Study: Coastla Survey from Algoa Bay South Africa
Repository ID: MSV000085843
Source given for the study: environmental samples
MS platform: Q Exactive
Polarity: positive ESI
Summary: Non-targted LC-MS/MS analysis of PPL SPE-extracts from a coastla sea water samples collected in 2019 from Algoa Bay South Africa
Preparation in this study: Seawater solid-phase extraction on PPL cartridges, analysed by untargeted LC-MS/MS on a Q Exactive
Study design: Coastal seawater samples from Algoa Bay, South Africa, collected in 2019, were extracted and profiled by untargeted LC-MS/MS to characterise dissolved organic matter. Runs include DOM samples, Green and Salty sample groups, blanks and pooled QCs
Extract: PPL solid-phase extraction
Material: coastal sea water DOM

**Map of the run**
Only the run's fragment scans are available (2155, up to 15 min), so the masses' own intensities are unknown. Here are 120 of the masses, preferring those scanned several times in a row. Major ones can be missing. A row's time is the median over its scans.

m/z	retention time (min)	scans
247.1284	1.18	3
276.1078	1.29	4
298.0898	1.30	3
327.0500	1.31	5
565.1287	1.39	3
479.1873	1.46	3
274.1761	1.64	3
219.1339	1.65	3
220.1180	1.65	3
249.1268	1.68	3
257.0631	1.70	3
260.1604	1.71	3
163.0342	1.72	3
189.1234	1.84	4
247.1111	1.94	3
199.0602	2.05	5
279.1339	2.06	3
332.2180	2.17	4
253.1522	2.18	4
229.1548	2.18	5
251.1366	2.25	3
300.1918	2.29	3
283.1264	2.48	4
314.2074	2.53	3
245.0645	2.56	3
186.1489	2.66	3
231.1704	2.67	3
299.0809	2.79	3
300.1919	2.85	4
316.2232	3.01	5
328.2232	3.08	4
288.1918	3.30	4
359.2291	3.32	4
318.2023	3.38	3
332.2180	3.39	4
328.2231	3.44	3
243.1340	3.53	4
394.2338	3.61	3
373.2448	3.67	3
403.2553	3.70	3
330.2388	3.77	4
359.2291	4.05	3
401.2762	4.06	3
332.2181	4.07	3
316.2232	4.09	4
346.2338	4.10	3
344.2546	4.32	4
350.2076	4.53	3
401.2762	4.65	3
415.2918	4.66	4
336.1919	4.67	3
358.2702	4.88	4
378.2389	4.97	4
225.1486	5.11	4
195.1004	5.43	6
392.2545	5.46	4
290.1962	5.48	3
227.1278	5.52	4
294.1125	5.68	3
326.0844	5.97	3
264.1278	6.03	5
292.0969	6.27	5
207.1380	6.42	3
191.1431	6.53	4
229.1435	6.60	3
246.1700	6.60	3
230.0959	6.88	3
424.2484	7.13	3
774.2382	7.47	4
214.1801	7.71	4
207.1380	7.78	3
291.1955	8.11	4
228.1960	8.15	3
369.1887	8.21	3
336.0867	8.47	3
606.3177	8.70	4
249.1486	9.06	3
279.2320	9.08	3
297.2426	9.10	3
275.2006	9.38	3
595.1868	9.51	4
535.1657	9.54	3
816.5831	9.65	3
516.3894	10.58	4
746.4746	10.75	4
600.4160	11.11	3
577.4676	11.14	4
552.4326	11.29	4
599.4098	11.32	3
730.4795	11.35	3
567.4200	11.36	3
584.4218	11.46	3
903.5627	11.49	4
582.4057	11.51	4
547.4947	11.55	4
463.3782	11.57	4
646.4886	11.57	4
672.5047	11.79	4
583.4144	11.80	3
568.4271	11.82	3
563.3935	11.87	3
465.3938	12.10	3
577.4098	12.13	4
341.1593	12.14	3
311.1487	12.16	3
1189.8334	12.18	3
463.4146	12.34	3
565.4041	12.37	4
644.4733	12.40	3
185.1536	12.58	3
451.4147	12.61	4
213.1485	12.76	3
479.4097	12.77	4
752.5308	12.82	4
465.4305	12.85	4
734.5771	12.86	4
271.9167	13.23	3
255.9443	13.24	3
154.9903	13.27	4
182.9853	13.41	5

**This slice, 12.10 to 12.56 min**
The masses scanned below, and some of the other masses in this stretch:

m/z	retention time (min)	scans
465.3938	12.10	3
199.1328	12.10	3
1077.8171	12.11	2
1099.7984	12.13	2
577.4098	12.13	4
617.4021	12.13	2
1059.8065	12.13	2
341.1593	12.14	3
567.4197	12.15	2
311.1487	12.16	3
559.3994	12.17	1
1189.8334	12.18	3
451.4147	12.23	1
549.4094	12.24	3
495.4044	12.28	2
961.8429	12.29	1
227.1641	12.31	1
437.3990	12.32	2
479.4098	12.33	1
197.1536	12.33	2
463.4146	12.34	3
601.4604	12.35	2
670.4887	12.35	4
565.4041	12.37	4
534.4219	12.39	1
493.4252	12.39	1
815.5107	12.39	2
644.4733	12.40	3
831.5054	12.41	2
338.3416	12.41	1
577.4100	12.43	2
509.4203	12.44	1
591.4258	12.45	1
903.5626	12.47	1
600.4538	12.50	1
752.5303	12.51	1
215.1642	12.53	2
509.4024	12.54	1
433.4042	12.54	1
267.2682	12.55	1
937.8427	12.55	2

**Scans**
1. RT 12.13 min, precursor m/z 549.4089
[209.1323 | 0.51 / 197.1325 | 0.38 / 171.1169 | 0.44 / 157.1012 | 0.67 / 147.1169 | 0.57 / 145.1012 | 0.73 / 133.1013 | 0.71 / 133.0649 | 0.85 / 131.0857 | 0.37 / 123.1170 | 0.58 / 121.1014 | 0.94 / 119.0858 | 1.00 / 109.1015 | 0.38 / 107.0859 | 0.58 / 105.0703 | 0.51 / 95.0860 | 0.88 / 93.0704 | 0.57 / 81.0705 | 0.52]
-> Ion formula probably C40H53O+. (p = 0.76). Class: Prenol lipids.
Peak formulas, by exact mass:
  209.1323 = C16H17+
  197.1325 = C15H17+
  171.1169 = C13H15+
  157.1012 = C12H13+
  147.1169 = C11H15+
  145.1012 = C11H13+
  133.1013 = C10H13+
  133.0649 = C9H9O+
  131.0857 = C10H11+
  123.1170 = C9H15+
  121.1014 = C9H13+
  119.0858 = C9H11+
  109.1015 = C8H13+
  107.0859 = C8H11+
  105.0703 = C8H9+
  95.0860 = C7H11+
  93.0704 = C7H9+
  81.0705 = C6H9+

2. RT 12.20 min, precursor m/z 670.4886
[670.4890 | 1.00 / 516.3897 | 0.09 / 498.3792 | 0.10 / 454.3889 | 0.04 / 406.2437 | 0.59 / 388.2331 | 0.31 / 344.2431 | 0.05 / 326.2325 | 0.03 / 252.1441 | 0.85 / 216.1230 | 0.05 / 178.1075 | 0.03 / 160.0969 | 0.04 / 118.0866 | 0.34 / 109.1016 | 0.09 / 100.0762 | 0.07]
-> Candidate ion formulas, none certain: C37H68NO9+, score 0.79. Under C37H68NO9+: fragments: 516.3897 C28H54NO7+, 498.3792 C28H52NO6+, 454.3889 C27H52NO4+, 406.2437 C19H36NO8+, 388.2331 C19H34NO7+, 344.2431 C18H34NO5+, 252.1441 C10H22NO6+, 216.1230 C10H18NO4+, 160.0969 C7H14NO3+, 109.1016 C8H13+. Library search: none.

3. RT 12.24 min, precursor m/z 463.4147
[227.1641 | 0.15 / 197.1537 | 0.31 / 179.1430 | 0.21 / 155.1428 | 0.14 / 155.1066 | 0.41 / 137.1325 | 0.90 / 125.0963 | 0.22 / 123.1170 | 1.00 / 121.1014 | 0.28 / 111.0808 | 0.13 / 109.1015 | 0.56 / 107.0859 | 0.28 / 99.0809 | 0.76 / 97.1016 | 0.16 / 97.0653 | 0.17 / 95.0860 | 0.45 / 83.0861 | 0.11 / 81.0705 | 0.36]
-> Ion formula C30H55O3+; adduct and structure open. (p = 0.98).
Peak formulas, by exact mass:
  227.1641 = C13H23O3+
  197.1537 = C12H21O2+
  179.1430 = C12H19O+
  155.1428 = C10H19O+
  155.1066 = C9H15O2+
  137.1325 = C10H17+
  125.0963 = C8H13O+
  123.1170 = C9H15+
  121.1014 = C9H13+
  111.0808 = C7H11O+
  109.1015 = C8H13+
  107.0859 = C8H11+
  99.0809 = C6H11O+
  97.1016 = C7H13+
  97.0653 = C6H9O+
  95.0860 = C7H11+
  83.0861 = C6H11+
  81.0705 = C6H9+

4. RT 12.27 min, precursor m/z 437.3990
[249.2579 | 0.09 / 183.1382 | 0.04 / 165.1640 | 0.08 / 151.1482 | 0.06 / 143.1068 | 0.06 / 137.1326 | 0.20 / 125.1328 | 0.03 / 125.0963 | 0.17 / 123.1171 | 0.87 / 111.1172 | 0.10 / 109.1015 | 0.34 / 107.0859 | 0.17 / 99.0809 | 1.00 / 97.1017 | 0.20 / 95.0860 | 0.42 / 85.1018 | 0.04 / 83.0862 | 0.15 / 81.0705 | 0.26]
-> Ion formula C28H53O3+; adduct and structure open. (p = 0.98).
Peak formulas, by exact mass:
  249.2579 = C18H33+
  183.1382 = C11H19O2+
  165.1640 = C12H21+
  151.1482 = C11H19+
  143.1068 = C8H15O2+
  137.1326 = C10H17+
  125.0963 = C8H13O+
  123.1171 = C9H15+
  111.1172 = C8H15+
  109.1015 = C8H13+
  107.0859 = C8H11+
  99.0809 = C6H11O+
  97.1017 = C7H13+
  95.0860 = C7H11+
  85.1018 = C6H13+
  83.0862 = C6H11+
  81.0705 = C6H9+

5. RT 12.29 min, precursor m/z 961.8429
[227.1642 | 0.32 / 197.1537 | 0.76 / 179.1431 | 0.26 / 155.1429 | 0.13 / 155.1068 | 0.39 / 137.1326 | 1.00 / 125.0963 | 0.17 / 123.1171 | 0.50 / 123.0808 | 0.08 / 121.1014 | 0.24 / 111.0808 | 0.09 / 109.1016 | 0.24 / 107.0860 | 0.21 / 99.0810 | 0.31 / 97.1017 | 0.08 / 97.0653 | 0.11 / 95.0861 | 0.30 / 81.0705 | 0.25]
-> Ion formula probably C60H113O8+. (p = 0.57).
Peak formulas, by exact mass:
  227.1642 = C13H23O3+
  197.1537 = C12H21O2+
  179.1431 = C12H19O+
  155.1429 = C10H19O+
  155.1068 = C9H15O2+
  137.1326 = C10H17+
  125.0963 = C8H13O+
  123.1171 = C9H15+
  123.0808 = C8H11O+
  121.1014 = C9H13+
  111.0808 = C7H11O+
  109.1016 = C8H13+
  107.0860 = C8H11+
  99.0810 = C6H11O+
  97.1017 = C7H13+
  97.0653 = C6H9O+
  95.0861 = C7H11+
  81.0705 = C6H9+

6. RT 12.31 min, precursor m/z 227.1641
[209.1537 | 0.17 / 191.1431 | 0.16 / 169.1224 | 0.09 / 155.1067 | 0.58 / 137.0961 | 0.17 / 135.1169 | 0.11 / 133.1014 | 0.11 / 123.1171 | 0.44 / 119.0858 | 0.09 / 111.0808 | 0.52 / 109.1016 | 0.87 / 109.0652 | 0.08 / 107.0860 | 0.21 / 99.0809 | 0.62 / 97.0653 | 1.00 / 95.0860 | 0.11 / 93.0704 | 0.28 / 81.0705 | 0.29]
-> Ion formula C13H23O3+; adduct and structure open. (p = 1.00).
Peak formulas, by exact mass:
  209.1537 = C13H21O2+ loss of H2O
  191.1431 = C13H19O+ loss of 2 H2O
  169.1224 = C10H17O2+ loss of C3H6O
  155.1067 = C9H15O2+ loss of C4H8O
  137.0961 = C9H13O+ loss of C4H10O2
  135.1169 = C10H15+ loss of C3H8O3
  133.1014 = C10H13+
  123.1171 = C9H15+
  119.0858 = C9H11+
  111.0808 = C7H11O+
  109.1016 = C8H13+
  109.0652 = C7H9O+
  107.0860 = C8H11+
  99.0809 = C6H11O+
  97.0653 = C6H9O+
  95.0860 = C7H11+
  93.0704 = C7H9+
  81.0705 = C6H9+

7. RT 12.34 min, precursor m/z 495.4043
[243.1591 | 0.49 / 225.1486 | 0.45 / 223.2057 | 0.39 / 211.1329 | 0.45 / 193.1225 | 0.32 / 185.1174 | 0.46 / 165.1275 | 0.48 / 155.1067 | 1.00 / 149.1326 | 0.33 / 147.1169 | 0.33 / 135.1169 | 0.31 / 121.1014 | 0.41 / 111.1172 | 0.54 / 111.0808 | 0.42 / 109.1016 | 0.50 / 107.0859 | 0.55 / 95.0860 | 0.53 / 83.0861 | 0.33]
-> C30H55O5+; most likely C30H54O5 as [M+H]+. No structure assigned. (p = 0.80).
Peak formulas, by exact mass:
  243.1591 = C13H23O4+
  225.1486 = C13H21O3+
  223.2057 = C15H27O+
  211.1329 = C12H19O3+
  193.1225 = C12H17O2+
  185.1174 = C10H17O3+
  165.1275 = C11H17O+
  155.1067 = C9H15O2+
  149.1326 = C11H17+
  147.1169 = C11H15+
  135.1169 = C10H15+
  121.1014 = C9H13+
  111.1172 = C8H15+
  111.0808 = C7H11O+
  109.1016 = C8H13+
  107.0859 = C8H11+
  95.0860 = C7H11+
  83.0861 = C6H11+

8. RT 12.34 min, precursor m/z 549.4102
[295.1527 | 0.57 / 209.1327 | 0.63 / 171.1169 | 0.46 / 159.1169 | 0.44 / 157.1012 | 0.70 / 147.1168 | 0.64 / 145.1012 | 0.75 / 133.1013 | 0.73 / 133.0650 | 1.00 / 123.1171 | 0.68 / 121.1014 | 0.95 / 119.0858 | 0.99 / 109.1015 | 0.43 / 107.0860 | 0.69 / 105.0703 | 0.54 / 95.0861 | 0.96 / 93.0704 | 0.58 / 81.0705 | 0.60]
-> Ion formula probably C40H53O+. (p = 0.76). Class: Prenol lipids.
Peak formulas, by exact mass:
  209.1327 = C16H17+
  171.1169 = C13H15+
  159.1169 = C12H15+
  157.1012 = C12H13+
  147.1168 = C11H15+
  145.1012 = C11H13+
  133.1013 = C10H13+
  133.0650 = C9H9O+
  123.1171 = C9H15+
  121.1014 = C9H13+
  119.0858 = C9H11+
  109.1015 = C8H13+
  107.0860 = C8H11+
  105.0703 = C8H9+
  95.0861 = C7H11+
  93.0704 = C7H9+
  81.0705 = C6H9+

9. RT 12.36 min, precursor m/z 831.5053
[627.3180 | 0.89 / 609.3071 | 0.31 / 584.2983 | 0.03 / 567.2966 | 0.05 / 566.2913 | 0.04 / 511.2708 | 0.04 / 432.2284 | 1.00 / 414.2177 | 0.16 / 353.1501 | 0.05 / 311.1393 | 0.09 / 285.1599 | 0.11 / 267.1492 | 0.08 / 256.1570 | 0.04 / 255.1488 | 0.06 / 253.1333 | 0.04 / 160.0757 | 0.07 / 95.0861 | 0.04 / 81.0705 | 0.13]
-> Fragments with one fitting formula: 160.0757 C10H10NO+, 81.0705 C6H9+. No formula scored well. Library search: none.

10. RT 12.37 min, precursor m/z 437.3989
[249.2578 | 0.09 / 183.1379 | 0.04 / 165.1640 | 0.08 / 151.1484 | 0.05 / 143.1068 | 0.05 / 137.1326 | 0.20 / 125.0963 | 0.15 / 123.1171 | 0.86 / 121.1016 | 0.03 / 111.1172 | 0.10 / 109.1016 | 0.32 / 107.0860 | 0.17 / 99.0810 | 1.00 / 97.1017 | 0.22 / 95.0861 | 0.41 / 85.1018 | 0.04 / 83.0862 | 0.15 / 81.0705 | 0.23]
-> Ion formula C28H53O3+; adduct and structure open. (p = 0.98).
Peak formulas, by exact mass:
  249.2578 = C18H33+
  183.1379 = C11H19O2+
  165.1640 = C12H21+
  151.1484 = C11H19+
  143.1068 = C8H15O2+
  137.1326 = C10H17+
  125.0963 = C8H13O+
  123.1171 = C9H15+
  111.1172 = C8H15+
  109.1016 = C8H13+
  107.0860 = C8H11+
  99.0810 = C6H11O+
  97.1017 = C7H13+
  95.0861 = C7H11+
  85.1018 = C6H13+
  83.0862 = C6H11+
  81.0705 = C6H9+

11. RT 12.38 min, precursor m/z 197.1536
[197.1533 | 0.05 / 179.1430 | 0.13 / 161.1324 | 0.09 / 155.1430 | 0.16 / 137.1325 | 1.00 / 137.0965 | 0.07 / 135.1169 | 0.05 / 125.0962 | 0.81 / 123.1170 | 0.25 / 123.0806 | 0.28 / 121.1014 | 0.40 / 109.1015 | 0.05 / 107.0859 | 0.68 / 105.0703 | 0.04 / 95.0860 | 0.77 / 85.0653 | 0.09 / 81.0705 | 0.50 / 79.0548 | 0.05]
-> Ion formula C12H21O2+; adduct and structure open. (p = 1.00).
Peak formulas, by exact mass:
  197.1533 = C12H21O2+ precursor
  179.1430 = C12H19O+ loss of H2O
  161.1324 = C12H17+ loss of 2 H2O
  155.1430 = C10H19O+ loss of C2H2O
  137.1325 = C10H17+ loss of C2H4O2
  137.0965 = C9H13O+ loss of C3H8O
  135.1169 = C10H15+ loss of C2H6O2
  125.0962 = C8H13O+ loss of C4H8O
  123.1170 = C9H15+ loss of C3H6O2
  123.0806 = C8H11O+ loss of C4H10O
  121.1014 = C9H13+ loss of C3H8O2
  109.1015 = C8H13+ loss of C4H8O2
  107.0859 = C8H11+ loss of C4H10O2
  95.0860 = C7H11+
  85.0653 = C5H9O+
  81.0705 = C6H9+
  79.0548 = C6H7+

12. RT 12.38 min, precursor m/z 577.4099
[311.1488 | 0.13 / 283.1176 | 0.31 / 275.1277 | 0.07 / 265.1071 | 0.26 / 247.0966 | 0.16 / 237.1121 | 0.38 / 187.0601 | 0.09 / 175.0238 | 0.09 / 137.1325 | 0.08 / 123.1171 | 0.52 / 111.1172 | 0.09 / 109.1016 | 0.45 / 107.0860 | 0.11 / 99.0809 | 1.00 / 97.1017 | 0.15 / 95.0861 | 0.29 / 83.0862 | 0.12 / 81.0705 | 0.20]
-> C34H57O7+; most likely C34H56O7 as [M+H]+. No structure assigned. (p = 0.80).
Peak formulas, by exact mass:
  311.1488 = C16H23O6+
  283.1176 = C14H19O6+
  275.1277 = C16H19O4+
  265.1071 = C14H17O5+
  247.0966 = C14H15O4+
  237.1121 = C13H17O4+
  187.0601 = C8H11O5+
  175.0238 = C6H7O6+
  137.1325 = C10H17+
  123.1171 = C9H15+
  111.1172 = C8H15+
  109.1016 = C8H13+
  107.0860 = C8H11+
  99.0809 = C6H11O+
  97.1017 = C7H13+
  95.0861 = C7H11+
  83.0862 = C6H11+
  81.0705 = C6H9+

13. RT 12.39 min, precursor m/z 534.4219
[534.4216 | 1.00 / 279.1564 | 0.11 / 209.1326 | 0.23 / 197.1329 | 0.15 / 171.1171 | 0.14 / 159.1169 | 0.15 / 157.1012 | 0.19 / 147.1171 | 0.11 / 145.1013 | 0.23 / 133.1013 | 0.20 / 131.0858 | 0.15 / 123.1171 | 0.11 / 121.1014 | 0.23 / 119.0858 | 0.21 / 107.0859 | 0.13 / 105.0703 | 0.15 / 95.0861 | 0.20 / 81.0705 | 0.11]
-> Fragments with one fitting formula: 171.1171 C13H15+, 159.1169 C12H15+, 157.1012 C12H13+, 147.1171 C11H15+, 145.1013 C11H13+, 133.1013 C10H13+, 131.0858 C10H11+, 123.1171 C9H15+, 121.1014 C9H13+, 119.0858 C9H11+, 107.0859 C8H11+, 105.0703 C8H9+, 95.0861 C7H11+, 81.0705 C6H9+. No formula scored well. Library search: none.

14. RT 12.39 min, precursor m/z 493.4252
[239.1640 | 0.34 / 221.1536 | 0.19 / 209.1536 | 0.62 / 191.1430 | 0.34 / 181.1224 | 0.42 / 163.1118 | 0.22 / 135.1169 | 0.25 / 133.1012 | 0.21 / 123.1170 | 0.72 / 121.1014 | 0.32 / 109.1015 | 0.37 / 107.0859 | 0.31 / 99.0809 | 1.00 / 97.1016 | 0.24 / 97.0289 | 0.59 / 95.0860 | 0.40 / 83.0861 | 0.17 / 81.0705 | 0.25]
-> Ion formula probably C31H57O4+. (p = 0.80).
Peak formulas, by exact mass:
  239.1640 = C14H23O3+
  221.1536 = C14H21O2+
  209.1536 = C13H21O2+
  191.1430 = C13H19O+
  181.1224 = C11H17O2+
  163.1118 = C11H15O+
  135.1169 = C10H15+
  133.1012 = C10H13+
  123.1170 = C9H15+
  121.1014 = C9H13+
  109.1015 = C8H13+
  107.0859 = C8H11+
  99.0809 = C6H11O+
  97.1016 = C7H13+
  97.0289 = C5H5O2+
  95.0860 = C7H11+
  83.0861 = C6H11+
  81.0705 = C6H9+

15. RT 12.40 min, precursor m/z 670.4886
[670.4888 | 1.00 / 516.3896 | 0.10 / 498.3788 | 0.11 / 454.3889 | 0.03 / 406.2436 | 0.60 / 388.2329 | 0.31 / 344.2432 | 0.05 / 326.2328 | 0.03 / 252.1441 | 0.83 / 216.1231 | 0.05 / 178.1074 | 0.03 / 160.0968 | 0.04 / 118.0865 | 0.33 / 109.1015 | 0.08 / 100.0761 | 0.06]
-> Candidate ion formulas, none certain: C37H68NO9+, score 0.78. Under C37H68NO9+: peaks explained: 516.3896 C28H54NO7+, 498.3788 C28H52NO6+, 454.3889 C27H52NO4+, 406.2436 C19H36NO8+, 388.2329 C19H34NO7+, 344.2432 C18H34NO5+, 252.1441 C10H22NO6+, 216.1231 C10H18NO4+, 160.0968 C7H14NO3+, 109.1015 C8H13+. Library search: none.

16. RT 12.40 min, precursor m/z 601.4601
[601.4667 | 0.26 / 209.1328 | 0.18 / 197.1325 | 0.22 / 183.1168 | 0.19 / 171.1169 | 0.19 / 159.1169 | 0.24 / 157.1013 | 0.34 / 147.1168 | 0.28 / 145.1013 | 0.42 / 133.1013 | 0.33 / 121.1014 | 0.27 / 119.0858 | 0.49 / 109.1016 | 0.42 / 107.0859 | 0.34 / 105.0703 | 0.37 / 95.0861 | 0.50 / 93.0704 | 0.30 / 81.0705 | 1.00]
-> Fragments with one fitting formula: 171.1169 C13H15+, 159.1169 C12H15+, 157.1013 C12H13+, 147.1168 C11H15+, 145.1013 C11H13+, 133.1013 C10H13+, 121.1014 C9H13+, 119.0858 C9H11+, 109.1016 C8H13+, 107.0859 C8H11+, 105.0703 C8H9+, 95.0861 C7H11+, 93.0704 C7H9+, 81.0705 C6H9+. Candidate ion formulas, none certain: C34H66O6P+, score 0.30; C41H61O3+, score 0.14. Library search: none.

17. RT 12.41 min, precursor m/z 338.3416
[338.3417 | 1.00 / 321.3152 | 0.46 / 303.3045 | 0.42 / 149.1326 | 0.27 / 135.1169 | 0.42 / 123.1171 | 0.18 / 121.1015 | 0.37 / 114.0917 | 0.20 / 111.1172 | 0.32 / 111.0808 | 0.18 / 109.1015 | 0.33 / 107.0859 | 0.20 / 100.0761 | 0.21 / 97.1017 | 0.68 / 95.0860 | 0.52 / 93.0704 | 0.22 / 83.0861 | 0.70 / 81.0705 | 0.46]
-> C22H44NO+; most likely C22H43NO as [M+H]+. No structure assigned. (p = 0.98). Class: Fatty Acyls.
Peak formulas, by exact mass:
  338.3417 = C22H44NO+ precursor
  321.3152 = C22H41O+ loss of NH3
  303.3045 = C22H39+ loss of H2O + NH3
  149.1326 = C11H17+
  135.1169 = C10H15+
  123.1171 = C9H15+
  121.1015 = C9H13+
  114.0917 = C6H12NO+
  111.1172 = C8H15+
  111.0808 = C7H11O+
  109.1015 = C8H13+
  107.0859 = C8H11+
  100.0761 = C5H10NO+
  97.1017 = C7H13+
  95.0860 = C7H11+
  93.0704 = C7H9+
  83.0861 = C6H11+
  81.0705 = C6H9+

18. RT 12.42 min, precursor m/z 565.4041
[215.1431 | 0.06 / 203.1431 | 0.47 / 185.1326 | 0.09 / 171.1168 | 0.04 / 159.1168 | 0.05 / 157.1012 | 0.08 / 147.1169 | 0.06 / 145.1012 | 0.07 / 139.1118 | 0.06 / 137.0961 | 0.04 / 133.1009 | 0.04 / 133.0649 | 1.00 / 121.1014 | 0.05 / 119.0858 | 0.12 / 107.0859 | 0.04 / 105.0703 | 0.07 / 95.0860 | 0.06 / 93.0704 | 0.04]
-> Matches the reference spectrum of Canthaxanthin (Euglenanone). Formula C40H52O2, ion [M+H]+, structure CC(C=CC=C(C)C=CC1=C(C)C(=O)CCC1(C)C)=CC=CC=C(C)C=CC=C(C)C=CC1=C(C)C(=O)CCC1(C)C. Class: Prenol lipids.
Peak formulas, by exact mass:
  215.1431 = C15H19O+
  203.1431 = C14H19O+
  185.1326 = C14H17+
  171.1168 = C13H15+
  159.1168 = C12H15+
  157.1012 = C12H13+
  147.1169 = C11H15+
  145.1012 = C11H13+
  139.1118 = C9H15O+
  137.0961 = C9H13O+
  133.1009 = C10H13+
  133.0649 = C9H9O+
  121.1014 = C9H13+
  119.0858 = C9H11+
  107.0859 = C8H11+
  105.0703 = C8H9+
  95.0860 = C7H11+
  93.0704 = C7H9+

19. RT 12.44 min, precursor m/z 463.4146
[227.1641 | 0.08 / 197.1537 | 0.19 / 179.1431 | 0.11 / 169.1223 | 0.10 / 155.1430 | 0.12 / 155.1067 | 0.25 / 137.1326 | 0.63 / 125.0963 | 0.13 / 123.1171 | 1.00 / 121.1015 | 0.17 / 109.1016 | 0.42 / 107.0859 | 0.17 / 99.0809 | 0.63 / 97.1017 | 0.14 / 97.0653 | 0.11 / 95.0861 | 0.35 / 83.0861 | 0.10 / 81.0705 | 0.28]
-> Ion formula C30H55O3+; adduct and structure open. (p = 0.98).
Peak formulas, by exact mass:
  227.1641 = C13H23O3+
  197.1537 = C12H21O2+
  179.1431 = C12H19O+
  169.1223 = C10H17O2+
  155.1430 = C10H19O+
  155.1067 = C9H15O2+
  137.1326 = C10H17+
  125.0963 = C8H13O+
  123.1171 = C9H15+
  121.1015 = C9H13+
  109.1016 = C8H13+
  107.0859 = C8H11+
  99.0809 = C6H11O+
  97.1017 = C7H13+
  97.0653 = C6H9O+
  95.0861 = C7H11+
  83.0861 = C6H11+
  81.0705 = C6H9+

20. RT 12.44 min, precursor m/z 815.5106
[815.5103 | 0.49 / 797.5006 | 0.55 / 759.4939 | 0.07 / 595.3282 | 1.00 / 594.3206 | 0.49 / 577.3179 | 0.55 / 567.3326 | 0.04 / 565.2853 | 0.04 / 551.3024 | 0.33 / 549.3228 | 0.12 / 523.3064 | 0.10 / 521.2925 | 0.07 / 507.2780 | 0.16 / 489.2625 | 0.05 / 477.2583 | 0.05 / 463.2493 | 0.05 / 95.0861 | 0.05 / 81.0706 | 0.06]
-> C51H67N4O5+; most likely C51H66N4O5 as [M+H]+. No structure assigned. (p = 0.87). Class: Tetrapyrroles and derivatives.
Peak formulas, by exact mass:
  815.5103 = C51H67N4O5+ precursor
  797.5006 = C51H65N4O4+ loss of H2O
  595.3282 = C36H43N4O4+
  594.3206 = C36H42N4O4+•
  577.3179 = C36H41N4O3+
  567.3326 = C35H43N4O3+
  551.3024 = C34H39N4O3+
  549.3228 = C35H41N4O2+
  523.3064 = C33H39N4O2+
  521.2925 = C33H37N4O2+
  477.2583 = C37H33+
  95.0861 = C7H11+
  81.0706 = C6H9+

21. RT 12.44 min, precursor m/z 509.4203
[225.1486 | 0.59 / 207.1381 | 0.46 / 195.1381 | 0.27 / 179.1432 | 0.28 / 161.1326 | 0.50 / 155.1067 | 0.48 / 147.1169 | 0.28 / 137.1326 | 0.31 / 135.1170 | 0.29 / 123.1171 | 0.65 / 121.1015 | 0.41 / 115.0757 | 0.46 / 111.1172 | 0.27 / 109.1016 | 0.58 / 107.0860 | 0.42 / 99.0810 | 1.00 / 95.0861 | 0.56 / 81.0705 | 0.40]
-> Ion formula probably C31H57O5+. (p = 0.61).
Peak formulas, by exact mass:
  225.1486 = C13H21O3+
  207.1381 = C13H19O2+
  195.1381 = C12H19O2+
  179.1432 = C12H19O+
  161.1326 = C12H17+
  155.1067 = C9H15O2+
  147.1169 = C11H15+
  137.1326 = C10H17+
  135.1170 = C10H15+
  123.1171 = C9H15+
  121.1015 = C9H13+
  115.0757 = C6H11O2+
  111.1172 = C8H15+
  109.1016 = C8H13+
  107.0860 = C8H11+
  99.0810 = C6H11O+
  95.0861 = C7H11+
  81.0705 = C6H9+

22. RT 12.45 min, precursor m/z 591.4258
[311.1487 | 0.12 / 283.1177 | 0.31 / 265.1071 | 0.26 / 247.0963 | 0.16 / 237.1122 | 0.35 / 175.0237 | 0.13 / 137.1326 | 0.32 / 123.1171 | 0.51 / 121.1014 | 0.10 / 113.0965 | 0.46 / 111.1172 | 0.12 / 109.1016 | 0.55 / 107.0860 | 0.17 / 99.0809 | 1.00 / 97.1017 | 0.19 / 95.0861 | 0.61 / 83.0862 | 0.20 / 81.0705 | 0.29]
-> Ion formula probably C35H59O7+. (p = 0.83).
Peak formulas, by exact mass:
  311.1487 = C16H23O6+
  283.1177 = C14H19O6+
  265.1071 = C14H17O5+
  247.0963 = C14H15O4+
  237.1122 = C13H17O4+
  175.0237 = C6H7O6+
  137.1326 = C10H17+
  123.1171 = C9H15+
  121.1014 = C9H13+
  113.0965 = C7H13O+
  111.1172 = C8H15+
  109.1016 = C8H13+
  107.0860 = C8H11+
  99.0809 = C6H11O+
  97.1017 = C7H13+
  95.0861 = C7H11+
  83.0862 = C6H11+
  81.0705 = C6H9+

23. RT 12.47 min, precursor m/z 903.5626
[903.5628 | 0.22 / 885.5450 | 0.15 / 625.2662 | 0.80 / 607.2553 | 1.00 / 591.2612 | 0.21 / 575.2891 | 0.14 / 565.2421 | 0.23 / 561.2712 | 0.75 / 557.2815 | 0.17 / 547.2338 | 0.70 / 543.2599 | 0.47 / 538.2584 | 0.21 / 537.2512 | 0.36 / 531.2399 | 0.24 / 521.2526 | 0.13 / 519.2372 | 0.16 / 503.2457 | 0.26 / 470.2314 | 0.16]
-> Ion formula probably C55H75N4O7+. (p = 0.71). Class: Tetrapyrroles and derivatives.
Peak formulas, by exact mass:
  903.5628 = C55H75N4O7+ precursor
  625.2662 = C35H37N4O7+
  607.2553 = C35H35N4O6+
  591.2612 = C35H35N4O5+
  561.2712 = C31H37N4O6+
  557.2815 = C37H37N2O3+
  547.2338 = C33H31N4O4+
  543.2599 = C31H35N4O5+
  537.2512 = C32H33N4O4+
  521.2526 = C29H35N3O6+•
  519.2372 = C29H33N3O6+•
  503.2457 = C32H31N4O2+

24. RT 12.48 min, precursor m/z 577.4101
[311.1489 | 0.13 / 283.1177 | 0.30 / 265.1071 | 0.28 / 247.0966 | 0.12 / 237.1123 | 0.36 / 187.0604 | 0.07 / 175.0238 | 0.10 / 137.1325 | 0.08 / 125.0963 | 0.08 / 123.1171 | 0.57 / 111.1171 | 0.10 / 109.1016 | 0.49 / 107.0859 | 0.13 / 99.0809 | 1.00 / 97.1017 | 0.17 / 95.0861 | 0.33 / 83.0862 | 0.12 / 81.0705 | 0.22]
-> C34H57O7+; most likely C34H56O7 as [M+H]+. No structure assigned. (p = 0.80).
Peak formulas, by exact mass:
  311.1489 = C16H23O6+
  283.1177 = C14H19O6+
  265.1071 = C14H17O5+
  247.0966 = C14H15O4+
  237.1123 = C13H17O4+
  187.0604 = C8H11O5+
  175.0238 = C6H7O6+
  137.1325 = C10H17+
  125.0963 = C8H13O+
  123.1171 = C9H15+
  111.1171 = C8H15+
  109.1016 = C8H13+
  107.0859 = C8H11+
  99.0809 = C6H11O+
  97.1017 = C7H13+
  95.0861 = C7H11+
  83.0862 = C6H11+
  81.0705 = C6H9+

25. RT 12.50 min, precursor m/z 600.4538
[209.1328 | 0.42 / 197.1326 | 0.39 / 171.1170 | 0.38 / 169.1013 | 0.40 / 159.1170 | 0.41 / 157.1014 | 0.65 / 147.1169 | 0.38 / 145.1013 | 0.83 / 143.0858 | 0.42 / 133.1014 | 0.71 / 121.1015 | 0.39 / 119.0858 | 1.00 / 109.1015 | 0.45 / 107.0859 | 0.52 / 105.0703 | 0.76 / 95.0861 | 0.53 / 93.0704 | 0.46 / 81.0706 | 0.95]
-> Fragments with one fitting formula: 171.1170 C13H15+, 169.1013 C13H13+, 159.1170 C12H15+, 157.1014 C12H13+, 147.1169 C11H15+, 145.1013 C11H13+, 143.0858 C11H11+, 133.1014 C10H13+, 121.1015 C9H13+, 119.0858 C9H11+, 109.1015 C8H13+, 107.0859 C8H11+, 105.0703 C8H9+, 95.0861 C7H11+, 93.0704 C7H9+, 81.0706 C6H9+. Candidate ion formulas, none certain: C37H63NO3P+, score 0.11. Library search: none.

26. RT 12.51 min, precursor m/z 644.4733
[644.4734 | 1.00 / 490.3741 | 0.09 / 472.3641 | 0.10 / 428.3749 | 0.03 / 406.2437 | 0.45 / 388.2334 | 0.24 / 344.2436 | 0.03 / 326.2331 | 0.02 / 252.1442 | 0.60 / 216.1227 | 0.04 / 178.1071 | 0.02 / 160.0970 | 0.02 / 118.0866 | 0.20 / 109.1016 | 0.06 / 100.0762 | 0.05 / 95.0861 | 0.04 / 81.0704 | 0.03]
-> Ion formula probably C35H66NO9+. (p = 0.78).
Peak formulas, by exact mass:
  644.4734 = C35H66NO9+ precursor
  490.3741 = C26H52NO7+
  472.3641 = C26H50NO6+
  428.3749 = C25H50NO4+
  406.2437 = C19H36NO8+
  388.2334 = C19H34NO7+
  344.2436 = C18H34NO5+
  252.1442 = C10H22NO6+
  216.1227 = C10H18NO4+
  118.0866 = C5H12NO2+
  109.1016 = C8H13+
  100.0762 = C5H10NO+
  95.0861 = C7H11+
  81.0704 = C6H9+

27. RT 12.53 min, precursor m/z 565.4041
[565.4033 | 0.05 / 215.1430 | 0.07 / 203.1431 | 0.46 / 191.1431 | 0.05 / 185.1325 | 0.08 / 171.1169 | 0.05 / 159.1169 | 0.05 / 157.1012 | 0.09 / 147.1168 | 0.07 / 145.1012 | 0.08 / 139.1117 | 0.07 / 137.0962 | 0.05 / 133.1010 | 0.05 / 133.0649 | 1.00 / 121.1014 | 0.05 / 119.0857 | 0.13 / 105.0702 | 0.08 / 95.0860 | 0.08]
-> C40H52O2, seen as [M+H]+. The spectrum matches Canthaxanthin (Euglenanone), CC(C=CC=C(C)C=CC1=C(C)C(=O)CCC1(C)C)=CC=CC=C(C)C=CC=C(C)C=CC1=C(C)C(=O)CCC1(C)C (MSI level 2). Belongs to Prenol lipids.
Peak formulas, by exact mass:
  565.4033 = C40H53O2+ precursor
  215.1430 = C15H19O+
  203.1431 = C14H19O+
  191.1431 = C13H19O+
  185.1325 = C14H17+
  171.1169 = C13H15+
  159.1169 = C12H15+
  157.1012 = C12H13+
  147.1168 = C11H15+
  145.1012 = C11H13+
  139.1117 = C9H15O+
  137.0962 = C9H13O+
  133.1010 = C10H13+
  133.0649 = C9H9O+
  121.1014 = C9H13+
  119.0857 = C9H11+
  105.0702 = C8H9+
  95.0860 = C7H11+

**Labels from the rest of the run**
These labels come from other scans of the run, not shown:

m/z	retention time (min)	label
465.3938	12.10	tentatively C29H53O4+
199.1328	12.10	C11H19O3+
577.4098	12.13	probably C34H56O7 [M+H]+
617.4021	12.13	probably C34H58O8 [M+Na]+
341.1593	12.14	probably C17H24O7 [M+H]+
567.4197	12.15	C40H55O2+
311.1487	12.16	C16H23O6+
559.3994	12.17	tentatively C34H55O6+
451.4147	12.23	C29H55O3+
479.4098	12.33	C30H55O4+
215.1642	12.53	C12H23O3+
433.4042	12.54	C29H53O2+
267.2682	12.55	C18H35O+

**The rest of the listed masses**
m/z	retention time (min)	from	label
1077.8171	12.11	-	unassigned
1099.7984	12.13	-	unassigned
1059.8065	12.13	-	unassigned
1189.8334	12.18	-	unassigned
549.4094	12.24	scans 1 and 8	tentatively C40H53O+
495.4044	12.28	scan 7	probably C30H54O5 [M+H]+
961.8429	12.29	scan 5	tentatively C60H113O8+
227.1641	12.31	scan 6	C13H23O3+
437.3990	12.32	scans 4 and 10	C28H53O3+
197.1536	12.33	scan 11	C12H21O2+
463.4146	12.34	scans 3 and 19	C30H55O3+
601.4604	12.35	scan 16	unassigned
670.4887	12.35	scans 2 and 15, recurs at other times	unassigned (perhaps background, or a peak's tail)
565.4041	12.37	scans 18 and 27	putatively Canthaxanthin (Euglenanone), C40H52O2 [M+H]+
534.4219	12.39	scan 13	unassigned
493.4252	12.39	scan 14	tentatively C31H57O4+
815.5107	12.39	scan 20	probably C51H66N4O5 [M+H]+
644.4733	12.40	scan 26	tentatively C35H66NO9+
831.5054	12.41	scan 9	unassigned
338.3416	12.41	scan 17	probably C22H43NO [M+H]+
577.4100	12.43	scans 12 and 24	probably C34H56O7 [M+H]+
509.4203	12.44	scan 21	tentatively C31H57O5+
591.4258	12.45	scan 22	tentatively C35H59O7+
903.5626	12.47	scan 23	tentatively C55H75N4O7+
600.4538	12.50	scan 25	unassigned
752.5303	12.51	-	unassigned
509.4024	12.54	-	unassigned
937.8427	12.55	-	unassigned